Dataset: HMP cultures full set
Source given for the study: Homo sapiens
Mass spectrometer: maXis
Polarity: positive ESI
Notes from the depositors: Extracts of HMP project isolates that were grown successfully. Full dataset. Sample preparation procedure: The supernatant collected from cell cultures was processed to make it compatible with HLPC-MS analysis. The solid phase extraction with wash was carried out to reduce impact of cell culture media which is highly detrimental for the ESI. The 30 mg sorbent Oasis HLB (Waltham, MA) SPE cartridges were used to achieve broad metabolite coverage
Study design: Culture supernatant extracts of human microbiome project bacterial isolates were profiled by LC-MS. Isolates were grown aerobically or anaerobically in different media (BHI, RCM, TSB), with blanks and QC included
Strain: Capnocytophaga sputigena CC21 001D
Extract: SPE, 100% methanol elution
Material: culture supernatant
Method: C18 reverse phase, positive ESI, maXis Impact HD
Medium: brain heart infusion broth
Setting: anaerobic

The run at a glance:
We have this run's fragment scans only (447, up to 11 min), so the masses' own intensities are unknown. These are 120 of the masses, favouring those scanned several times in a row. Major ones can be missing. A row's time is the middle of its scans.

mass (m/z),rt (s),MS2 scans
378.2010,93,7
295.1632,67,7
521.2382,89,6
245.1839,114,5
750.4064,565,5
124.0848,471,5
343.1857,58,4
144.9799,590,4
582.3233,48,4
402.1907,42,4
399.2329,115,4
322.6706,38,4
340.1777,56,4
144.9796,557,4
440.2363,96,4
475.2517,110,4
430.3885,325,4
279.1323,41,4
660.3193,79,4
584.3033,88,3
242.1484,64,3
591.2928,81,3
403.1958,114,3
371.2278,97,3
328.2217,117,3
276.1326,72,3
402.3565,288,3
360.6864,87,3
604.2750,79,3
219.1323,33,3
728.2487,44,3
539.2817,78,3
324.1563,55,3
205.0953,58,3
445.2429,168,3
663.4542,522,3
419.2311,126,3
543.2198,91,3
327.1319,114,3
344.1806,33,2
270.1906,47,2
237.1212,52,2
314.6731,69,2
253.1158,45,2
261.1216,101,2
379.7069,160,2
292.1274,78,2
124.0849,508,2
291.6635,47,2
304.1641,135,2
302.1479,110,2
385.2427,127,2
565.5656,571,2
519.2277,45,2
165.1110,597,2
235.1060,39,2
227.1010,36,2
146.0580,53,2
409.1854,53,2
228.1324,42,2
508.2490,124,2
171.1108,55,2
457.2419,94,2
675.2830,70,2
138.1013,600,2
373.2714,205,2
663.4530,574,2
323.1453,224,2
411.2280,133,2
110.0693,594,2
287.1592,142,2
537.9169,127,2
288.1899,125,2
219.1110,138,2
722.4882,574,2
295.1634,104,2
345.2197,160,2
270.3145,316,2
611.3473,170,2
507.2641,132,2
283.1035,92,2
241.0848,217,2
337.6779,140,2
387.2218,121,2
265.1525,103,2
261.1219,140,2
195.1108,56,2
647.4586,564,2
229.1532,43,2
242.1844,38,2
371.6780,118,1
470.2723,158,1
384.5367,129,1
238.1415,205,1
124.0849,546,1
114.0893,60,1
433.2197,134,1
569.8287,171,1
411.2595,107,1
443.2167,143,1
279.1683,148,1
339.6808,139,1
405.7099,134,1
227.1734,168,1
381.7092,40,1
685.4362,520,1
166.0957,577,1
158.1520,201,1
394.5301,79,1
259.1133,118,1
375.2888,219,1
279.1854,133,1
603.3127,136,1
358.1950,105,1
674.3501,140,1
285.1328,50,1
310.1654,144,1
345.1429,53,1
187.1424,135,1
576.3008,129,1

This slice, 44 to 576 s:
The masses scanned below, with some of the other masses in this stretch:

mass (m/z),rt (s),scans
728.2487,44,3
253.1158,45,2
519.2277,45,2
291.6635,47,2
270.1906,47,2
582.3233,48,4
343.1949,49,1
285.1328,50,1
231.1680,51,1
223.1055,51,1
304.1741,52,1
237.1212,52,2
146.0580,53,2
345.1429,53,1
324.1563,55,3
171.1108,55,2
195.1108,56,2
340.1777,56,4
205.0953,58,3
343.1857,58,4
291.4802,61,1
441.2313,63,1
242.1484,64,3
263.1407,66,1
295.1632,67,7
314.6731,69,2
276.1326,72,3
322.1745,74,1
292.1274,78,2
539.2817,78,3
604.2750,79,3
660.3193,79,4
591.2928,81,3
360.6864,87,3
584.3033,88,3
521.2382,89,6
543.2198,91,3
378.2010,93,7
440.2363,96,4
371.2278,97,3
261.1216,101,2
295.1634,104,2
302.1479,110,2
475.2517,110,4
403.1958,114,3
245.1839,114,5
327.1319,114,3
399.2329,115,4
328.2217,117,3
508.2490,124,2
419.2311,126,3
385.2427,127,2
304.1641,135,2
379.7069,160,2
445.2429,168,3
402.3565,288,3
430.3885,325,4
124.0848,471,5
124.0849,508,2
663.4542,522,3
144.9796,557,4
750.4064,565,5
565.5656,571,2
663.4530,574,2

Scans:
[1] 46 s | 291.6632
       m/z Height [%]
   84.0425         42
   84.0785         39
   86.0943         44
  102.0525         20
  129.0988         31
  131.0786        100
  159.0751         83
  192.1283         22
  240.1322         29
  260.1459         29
No formula scored well. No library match.

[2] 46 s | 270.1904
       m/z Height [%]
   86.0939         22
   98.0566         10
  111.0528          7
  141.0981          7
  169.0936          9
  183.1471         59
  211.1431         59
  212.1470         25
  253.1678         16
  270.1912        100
Likely formula C12H23N5O2 ([M+H]+, ion C12H24N5O2+). Class: Carboxylic acids and derivatives. This scan alone may not settle the call.
Chance of each structure for C12H23N5O2 [M+H]+: cyclo(L-Leu-Arg), CC(C)CC1NC(=O)C(CCCNC(=N)N)NC1=O (28%); CCC(C)C1NC(=O)C(CCCNC(=N)N)NC1=O (in silico) (5%); something else (67%)
Peak formulas, by exact mass: 211.1431 = C11H19N2O2+ (CH5N3 lost); 270.1912 = C12H24N5O2+ precursor

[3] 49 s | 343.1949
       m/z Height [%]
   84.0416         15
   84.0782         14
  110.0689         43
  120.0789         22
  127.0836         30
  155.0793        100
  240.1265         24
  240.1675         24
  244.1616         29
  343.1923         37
Best ion formula, uncertain: C15H27N4O5+. This scan alone may not settle the call.

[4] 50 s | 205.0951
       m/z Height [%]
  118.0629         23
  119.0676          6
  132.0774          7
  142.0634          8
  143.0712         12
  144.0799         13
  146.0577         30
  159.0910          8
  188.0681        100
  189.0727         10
Mass differences fit NH3 to 188.0681. Small ions: 159.0910 C10H11N2+, 144.0799 C10H10N+. Tentative formulas, best first: C9H14N2NaO2+, score 0.25. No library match.

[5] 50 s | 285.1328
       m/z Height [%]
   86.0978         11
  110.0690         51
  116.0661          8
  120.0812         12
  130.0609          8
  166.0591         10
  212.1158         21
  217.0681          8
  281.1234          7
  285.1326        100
Best ion formula, uncertain: C15H17N4O2+. This scan alone may not settle the call.

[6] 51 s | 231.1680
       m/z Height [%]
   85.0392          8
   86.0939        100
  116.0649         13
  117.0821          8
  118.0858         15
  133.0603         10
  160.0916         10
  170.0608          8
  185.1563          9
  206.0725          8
Small ions: 118.0858 C5H12NO2+, 85.0392 C3H5N2O+. No formula scored well. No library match.

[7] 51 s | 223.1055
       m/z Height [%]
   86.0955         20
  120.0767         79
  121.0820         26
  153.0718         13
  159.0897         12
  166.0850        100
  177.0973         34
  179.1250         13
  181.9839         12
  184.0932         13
Mass differences fit CH2O2 + H2O to 159.0897. Small ions: 86.0955 C5H12N+. Commonly read as 86.0955 (leucine or isoleucine immonium), though other structures fit. No formula scored well. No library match.

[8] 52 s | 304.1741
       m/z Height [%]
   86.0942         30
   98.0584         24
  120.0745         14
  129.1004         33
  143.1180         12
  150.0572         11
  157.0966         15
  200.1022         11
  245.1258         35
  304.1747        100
Tentatively N=C(N)NCCCC1NC(=O)C(Cc2ccccc2)NC1=O or a related isomer (C15H21N5O2, [M+H]+). This scan alone may not settle the call.
Peak formulas, by exact mass: 143.1180 = C7H15N2O+ (C8H7N3O lost); 157.0966 = C7H13N2O2+ (C8H9N3 lost); 245.1258 = C12H15N5O+•; 304.1747 = C15H22N5O2+ precursor

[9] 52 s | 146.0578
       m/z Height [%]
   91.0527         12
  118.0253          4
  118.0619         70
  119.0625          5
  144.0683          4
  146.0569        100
Best ion formula, uncertain: C7H9NNaO+. This scan alone may not settle the call.
Chance of each structure for C7H9NO [M+Na]+: 4-(Methylamino)phenol, CNc1ccc(O)cc1 (10%); something else (90%)
Peak formulas, by exact mass: 118.0253 = C5H5NNaO+ (C2H4 lost); 118.0619 = C6H9NNa+ (CO lost); 146.0569 = C7H9NNaO+ precursor

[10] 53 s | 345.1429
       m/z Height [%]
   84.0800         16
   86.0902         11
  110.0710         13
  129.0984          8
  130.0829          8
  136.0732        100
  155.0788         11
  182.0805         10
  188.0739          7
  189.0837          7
[M+H]+ of C18H20N2O5; probably Tyr-Tyr, NC(Cc1ccc(O)cc1)C(=O)NC(Cc1ccc(O)cc1)C(=O)O or a near isomer. Class: Carboxylic acids and derivatives.
Chance of each structure for C18H20N2O5 [M+H]+: Tyr-Tyr, NC(Cc1ccc(O)cc1)C(=O)NC(Cc1ccc(O)cc1)C(=O)O (44%); something else (56%)
Peak formulas, by exact mass: 84.0800 = C5H10N+; 182.0805 = C9H12NO3+ (C9H9NO2 lost)

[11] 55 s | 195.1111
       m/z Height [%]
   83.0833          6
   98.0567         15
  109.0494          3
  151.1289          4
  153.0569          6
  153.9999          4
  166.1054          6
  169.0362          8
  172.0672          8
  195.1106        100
The ion is C10H15N2O2+. This scan alone may not settle the call.

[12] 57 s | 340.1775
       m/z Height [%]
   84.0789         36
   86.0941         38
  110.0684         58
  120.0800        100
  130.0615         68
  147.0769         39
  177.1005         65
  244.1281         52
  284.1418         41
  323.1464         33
Best ion formula, uncertain: C18H22N5O2+. This scan alone may not settle the call.

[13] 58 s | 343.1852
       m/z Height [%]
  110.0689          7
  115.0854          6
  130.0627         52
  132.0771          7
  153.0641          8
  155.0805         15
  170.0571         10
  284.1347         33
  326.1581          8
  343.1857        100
Best ion formula, uncertain: C17H23N6O2+. This scan alone may not settle the call.

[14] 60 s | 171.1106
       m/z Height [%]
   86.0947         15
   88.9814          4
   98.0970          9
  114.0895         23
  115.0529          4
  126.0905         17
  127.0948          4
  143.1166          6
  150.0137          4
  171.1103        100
Mass differences fit CO to 143.1166. No formula scored well. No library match.

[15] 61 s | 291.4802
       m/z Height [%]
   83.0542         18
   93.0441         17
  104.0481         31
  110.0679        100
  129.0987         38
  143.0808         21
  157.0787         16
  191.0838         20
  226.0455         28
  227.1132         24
No formula scored well. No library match.

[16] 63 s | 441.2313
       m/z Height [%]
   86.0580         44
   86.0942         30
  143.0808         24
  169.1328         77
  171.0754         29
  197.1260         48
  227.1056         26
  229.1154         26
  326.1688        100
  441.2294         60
Likely formula C20H32N4O7 ([M+H]+, ion C20H33N4O7+). This scan alone may not settle the call.
Peak formulas, by exact mass: 143.0808 = C6H11N2O2+; 169.1328 = C9H17N2O+; 171.0754 = C7H11N2O3+; 227.1056 = C15H15O2+; 326.1688 = C15H24N3O5+ (C5H9NO2 lost); 441.2294 = C20H33N4O7+ precursor

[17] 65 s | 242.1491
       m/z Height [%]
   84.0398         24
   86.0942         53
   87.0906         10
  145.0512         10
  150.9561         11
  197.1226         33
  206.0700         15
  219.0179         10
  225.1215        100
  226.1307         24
Best ion formula, uncertain: C11H20N3O3+. This scan alone may not settle the call. Some main peaks are unassigned, so the spectrum may be mixed.

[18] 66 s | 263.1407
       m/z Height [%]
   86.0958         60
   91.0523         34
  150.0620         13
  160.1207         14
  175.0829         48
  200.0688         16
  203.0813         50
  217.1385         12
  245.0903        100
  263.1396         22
Best ion formula, uncertain: C11H23N2O3S+. This scan alone may not settle the call. Some main peaks are unassigned, so the spectrum may be mixed.

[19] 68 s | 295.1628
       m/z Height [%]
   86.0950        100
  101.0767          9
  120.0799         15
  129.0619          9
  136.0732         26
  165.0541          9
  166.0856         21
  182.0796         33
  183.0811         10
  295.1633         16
Tentatively H-Leu-Tyr-OH, CC(C)CC(N)C(=O)NC(Cc1ccc(O)cc1)C(=O)O or a related isomer (C15H22N2O4, [M+H]+). Class: Carboxylic acids and derivatives.
Peak formulas, by exact mass: 86.0950 = C5H12N+; 120.0799 = C8H10N+ (C7H13NO4 lost); 165.0541 = C9H9O3+ (C6H14N2O lost); 166.0856 = C9H12NO2+ (C6H11NO2 lost); 182.0796 = C9H12NO3+ (C6H11NO lost); 295.1633 = C15H23N2O4+ precursor

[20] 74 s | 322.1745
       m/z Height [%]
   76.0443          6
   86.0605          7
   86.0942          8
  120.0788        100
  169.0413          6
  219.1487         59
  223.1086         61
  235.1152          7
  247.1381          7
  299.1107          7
[M+H]+ of C16H23N3O4; probably Val-Phe-Gly, CC(C)C(N)C(=O)NC(Cc1ccccc1)C(=O)NCC(=O)O or a near isomer. Class: Polypeptides.
Peak formulas, by exact mass: 86.0605 = C4H8NO+; 219.1487 = C13H19N2O+ (C3H5NO3 lost); 223.1086 = C11H15N2O3+ (C5H9NO lost)

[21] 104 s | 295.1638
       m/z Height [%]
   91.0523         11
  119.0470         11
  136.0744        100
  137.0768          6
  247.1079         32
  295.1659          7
Level 3: C15H22N2O4 | [M+H]+ | H-Tyr-Leu-OH or isomer | CC(C)CC(NC(=O)C(N)Cc1ccc(O)cc1)C(=O)O The spectrum does not separate it from H-Tyr-Ile-OH (CCC(C)C(NC(=O)C(N)Cc1ccc(O)cc1)C(=O)O). Belongs to Organic acids and derivatives / Carboxylic acids and derivatives.
Peak formulas, by exact mass: 136.0744 = C8H10NO+ (C7H13NO3 lost); 295.1659 = C15H23N2O4+ precursor

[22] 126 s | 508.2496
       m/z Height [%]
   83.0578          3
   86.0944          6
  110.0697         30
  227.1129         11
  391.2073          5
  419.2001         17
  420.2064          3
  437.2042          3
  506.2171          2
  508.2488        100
Likely formula C22H33N7O7 ([M+H]+, ion C22H34N7O7+). Class: Polypeptides.
Chance of each structure for C22H33N7O7 [M+H]+: CC(C)CC(NC(=O)CNC(=O)C1CCC(=O)N1)C(=O)NC(Cc1cnc[nH]1)C(=O)NC(C)C(=O)O (in silico) (7%); CCC(C)C(NC(=O)CNC(=O)C1CCC(=O)N1)C(=O)NC(Cc1cnc[nH]1)C(=O)NC(C)C(=O)O (in silico) (5%); something else (88%)
Peak formulas, by exact mass: 110.0697 = C5H8N3+; 391.2073 = C18H27N6O4+ (C4H7NO3 lost); 419.2001 = C19H27N6O5+ (C3H7NO2 lost); 437.2042 = C20H29N4O7+ (C2H5N3 lost); 508.2488 = C22H34N7O7+ precursor

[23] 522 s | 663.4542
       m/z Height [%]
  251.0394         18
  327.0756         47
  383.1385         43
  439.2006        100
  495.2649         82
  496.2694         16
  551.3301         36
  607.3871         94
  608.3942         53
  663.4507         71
Tentative: Tris(2,4-di-tert-butylphenyl)phosphate (C42H63O4P, [M+H]+), CC(C)(C)c1ccc(OP(=O)(Oc2ccc(C(C)(C)C)cc2C(C)(C)C)Oc2ccc(C(C)(C)C)cc2C(C)(C)C)c(C(C)(C)C)c1, or a close isomer. (Organic phosphoric acids and derivatives).
Peak formulas, by exact mass: 327.0756 = C18H16O4P+; 383.1385 = C22H24O4P+; 439.2006 = C26H32O4P+; 495.2649 = C30H40O4P+ (C12H24 lost); 551.3301 = C34H48O4P+ (C8H16 lost); 607.3871 = C38H56O4P+ (C4H8 lost); 608.3942 = C38H57O4P+•; 663.4507 = C42H64O4P+ precursor

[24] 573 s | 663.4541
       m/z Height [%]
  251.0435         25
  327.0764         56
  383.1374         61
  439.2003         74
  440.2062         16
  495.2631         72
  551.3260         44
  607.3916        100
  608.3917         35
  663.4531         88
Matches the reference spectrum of Tris(2,4-di-tert-butylphenyl)phosphate. Formula C42H63O4P, ion [M+H]+, structure CC(C)(C)c1ccc(OP(=O)(Oc2ccc(C(C)(C)C)cc2C(C)(C)C)Oc2ccc(C(C)(C)C)cc2C(C)(C)C)c(C(C)(C)C)c1. A positional isomer or stereoisomer could give the same spectrum. Compound class: Organic phosphoric acids and derivatives.
Peak formulas, by exact mass: 327.0764 = C18H16O4P+; 383.1374 = C22H24O4P+; 439.2003 = C26H32O4P+; 495.2631 = C30H40O4P+ (C12H24 lost); 551.3260 = C34H48O4P+ (C8H16 lost); 607.3916 = C38H56O4P+ (C4H8 lost); 663.4531 = C42H64O4P+ precursor

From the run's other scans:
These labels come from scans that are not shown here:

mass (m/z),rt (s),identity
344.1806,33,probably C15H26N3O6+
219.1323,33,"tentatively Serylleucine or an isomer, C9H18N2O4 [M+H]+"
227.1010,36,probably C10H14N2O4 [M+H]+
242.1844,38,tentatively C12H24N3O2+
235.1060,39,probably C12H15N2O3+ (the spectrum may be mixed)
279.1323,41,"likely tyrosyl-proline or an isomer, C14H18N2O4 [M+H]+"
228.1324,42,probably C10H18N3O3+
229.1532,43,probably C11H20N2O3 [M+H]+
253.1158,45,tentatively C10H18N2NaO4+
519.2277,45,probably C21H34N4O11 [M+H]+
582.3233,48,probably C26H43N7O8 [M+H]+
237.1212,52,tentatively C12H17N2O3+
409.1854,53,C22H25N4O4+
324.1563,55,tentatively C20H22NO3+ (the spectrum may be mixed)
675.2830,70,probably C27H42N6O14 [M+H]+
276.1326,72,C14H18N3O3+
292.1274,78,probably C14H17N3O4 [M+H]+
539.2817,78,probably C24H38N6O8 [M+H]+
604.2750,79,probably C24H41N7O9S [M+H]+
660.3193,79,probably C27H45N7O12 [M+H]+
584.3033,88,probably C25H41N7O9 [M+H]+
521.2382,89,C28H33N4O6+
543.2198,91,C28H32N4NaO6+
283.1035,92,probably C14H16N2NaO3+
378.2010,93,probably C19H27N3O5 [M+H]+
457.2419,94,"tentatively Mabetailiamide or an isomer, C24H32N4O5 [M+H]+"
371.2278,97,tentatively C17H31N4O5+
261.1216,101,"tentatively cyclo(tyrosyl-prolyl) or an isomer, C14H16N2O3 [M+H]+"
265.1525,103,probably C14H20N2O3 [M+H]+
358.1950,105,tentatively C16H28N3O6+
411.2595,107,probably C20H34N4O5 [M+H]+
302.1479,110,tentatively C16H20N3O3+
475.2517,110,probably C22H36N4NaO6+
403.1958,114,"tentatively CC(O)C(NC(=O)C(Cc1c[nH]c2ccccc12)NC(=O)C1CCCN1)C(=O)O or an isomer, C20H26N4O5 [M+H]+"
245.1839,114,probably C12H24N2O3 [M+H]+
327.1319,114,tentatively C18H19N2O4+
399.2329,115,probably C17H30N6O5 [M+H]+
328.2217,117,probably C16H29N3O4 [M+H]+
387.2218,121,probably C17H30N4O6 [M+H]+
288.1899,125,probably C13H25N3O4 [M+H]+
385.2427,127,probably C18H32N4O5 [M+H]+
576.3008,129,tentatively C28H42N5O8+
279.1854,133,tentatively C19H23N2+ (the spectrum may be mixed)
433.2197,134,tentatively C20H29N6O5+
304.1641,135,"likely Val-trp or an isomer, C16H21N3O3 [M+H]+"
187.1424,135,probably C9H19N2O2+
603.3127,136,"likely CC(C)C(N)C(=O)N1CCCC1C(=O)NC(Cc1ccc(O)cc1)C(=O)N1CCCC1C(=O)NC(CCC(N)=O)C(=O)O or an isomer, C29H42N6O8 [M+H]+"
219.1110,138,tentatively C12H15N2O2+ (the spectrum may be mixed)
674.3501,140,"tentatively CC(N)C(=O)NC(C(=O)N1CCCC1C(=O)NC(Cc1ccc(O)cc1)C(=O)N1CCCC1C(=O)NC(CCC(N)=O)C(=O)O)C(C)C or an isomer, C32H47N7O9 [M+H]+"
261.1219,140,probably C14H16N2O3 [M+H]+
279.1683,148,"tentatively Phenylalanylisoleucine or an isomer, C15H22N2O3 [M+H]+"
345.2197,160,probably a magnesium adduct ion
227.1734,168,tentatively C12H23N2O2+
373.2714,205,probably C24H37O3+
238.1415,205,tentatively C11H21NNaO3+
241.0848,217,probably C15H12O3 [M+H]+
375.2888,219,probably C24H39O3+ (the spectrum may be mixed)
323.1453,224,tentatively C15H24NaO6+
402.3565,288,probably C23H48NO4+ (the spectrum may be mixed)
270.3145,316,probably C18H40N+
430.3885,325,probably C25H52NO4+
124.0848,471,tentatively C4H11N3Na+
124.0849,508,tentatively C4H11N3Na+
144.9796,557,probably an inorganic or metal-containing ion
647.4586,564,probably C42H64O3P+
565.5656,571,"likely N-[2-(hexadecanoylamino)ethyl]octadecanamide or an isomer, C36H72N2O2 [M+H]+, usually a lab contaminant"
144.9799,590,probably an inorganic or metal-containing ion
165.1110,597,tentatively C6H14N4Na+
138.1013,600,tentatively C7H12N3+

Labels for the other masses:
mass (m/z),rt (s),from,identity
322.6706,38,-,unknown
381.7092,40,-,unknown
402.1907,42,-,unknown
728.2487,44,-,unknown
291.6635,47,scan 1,unknown
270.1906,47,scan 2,probably C12H23N5O2 [M+H]+
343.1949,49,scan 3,tentatively C15H27N4O5+
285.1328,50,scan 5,tentatively C15H17N4O2+
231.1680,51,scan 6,unknown
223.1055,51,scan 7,unknown
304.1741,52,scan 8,"tentatively N=C(N)NCCCC1NC(=O)C(Cc2ccccc2)NC1=O or an isomer, C15H21N5O2 [M+H]+"
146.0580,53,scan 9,tentatively C7H9NNaO+
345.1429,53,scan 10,"likely Tyr-Tyr or an isomer, C18H20N2O5 [M+H]+"
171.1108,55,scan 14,unknown
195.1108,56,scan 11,probably C10H15N2O2+
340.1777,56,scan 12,tentatively C18H22N5O2+
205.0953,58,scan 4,unknown
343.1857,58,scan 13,tentatively C17H23N6O2+
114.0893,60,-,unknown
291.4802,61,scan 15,unknown
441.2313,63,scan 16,probably C20H32N4O7 [M+H]+
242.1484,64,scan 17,tentatively C11H20N3O3+ (the spectrum may be mixed)
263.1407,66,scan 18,tentatively C11H23N2O3S+ (the spectrum may be mixed)
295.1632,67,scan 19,"tentatively H-Leu-Tyr-OH or an isomer, C15H22N2O4 [M+H]+"
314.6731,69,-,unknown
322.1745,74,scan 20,"likely Val-Phe-Gly or an isomer, C16H23N3O4 [M+H]+"
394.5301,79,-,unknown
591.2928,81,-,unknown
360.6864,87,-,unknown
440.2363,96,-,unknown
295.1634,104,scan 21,"tentatively H-Tyr-Leu-OH or an isomer, C15H22N2O4 [M+H]+"
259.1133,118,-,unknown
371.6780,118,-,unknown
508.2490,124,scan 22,probably C22H33N7O7 [M+H]+
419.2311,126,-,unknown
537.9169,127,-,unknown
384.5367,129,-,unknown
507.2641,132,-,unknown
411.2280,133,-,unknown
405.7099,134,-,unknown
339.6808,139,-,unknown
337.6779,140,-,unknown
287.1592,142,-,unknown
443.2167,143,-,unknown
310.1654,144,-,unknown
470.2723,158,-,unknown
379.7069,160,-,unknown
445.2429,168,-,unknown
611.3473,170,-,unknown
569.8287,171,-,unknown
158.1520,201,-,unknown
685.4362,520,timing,"probably [M+Na]+ of the molecule that gives 663.4542 (tentatively Tris(2,4-di-tert-butylphenyl)phosphate or an isomer), usually a lab contaminant"
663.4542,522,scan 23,"tentatively Tris(2,4-di-tert-butylphenyl)phosphate or an isomer, C42H63O4P [M+H]+, usually a lab contaminant"
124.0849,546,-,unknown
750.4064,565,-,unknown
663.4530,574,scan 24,"putatively Tris(2,4-di-tert-butylphenyl)phosphate, C42H63O4P [M+H]+, usually a lab contaminant"
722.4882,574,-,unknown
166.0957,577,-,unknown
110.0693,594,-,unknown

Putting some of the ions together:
- At 522 s, 2 masses probably come from one molecule, tentatively Tris(2,4-di-tert-butylphenyl)phosphate or an isomer (C42H63O4P), usually a lab contaminant: 663.4542 [M+H]+ and 685.4362 [M+Na]+.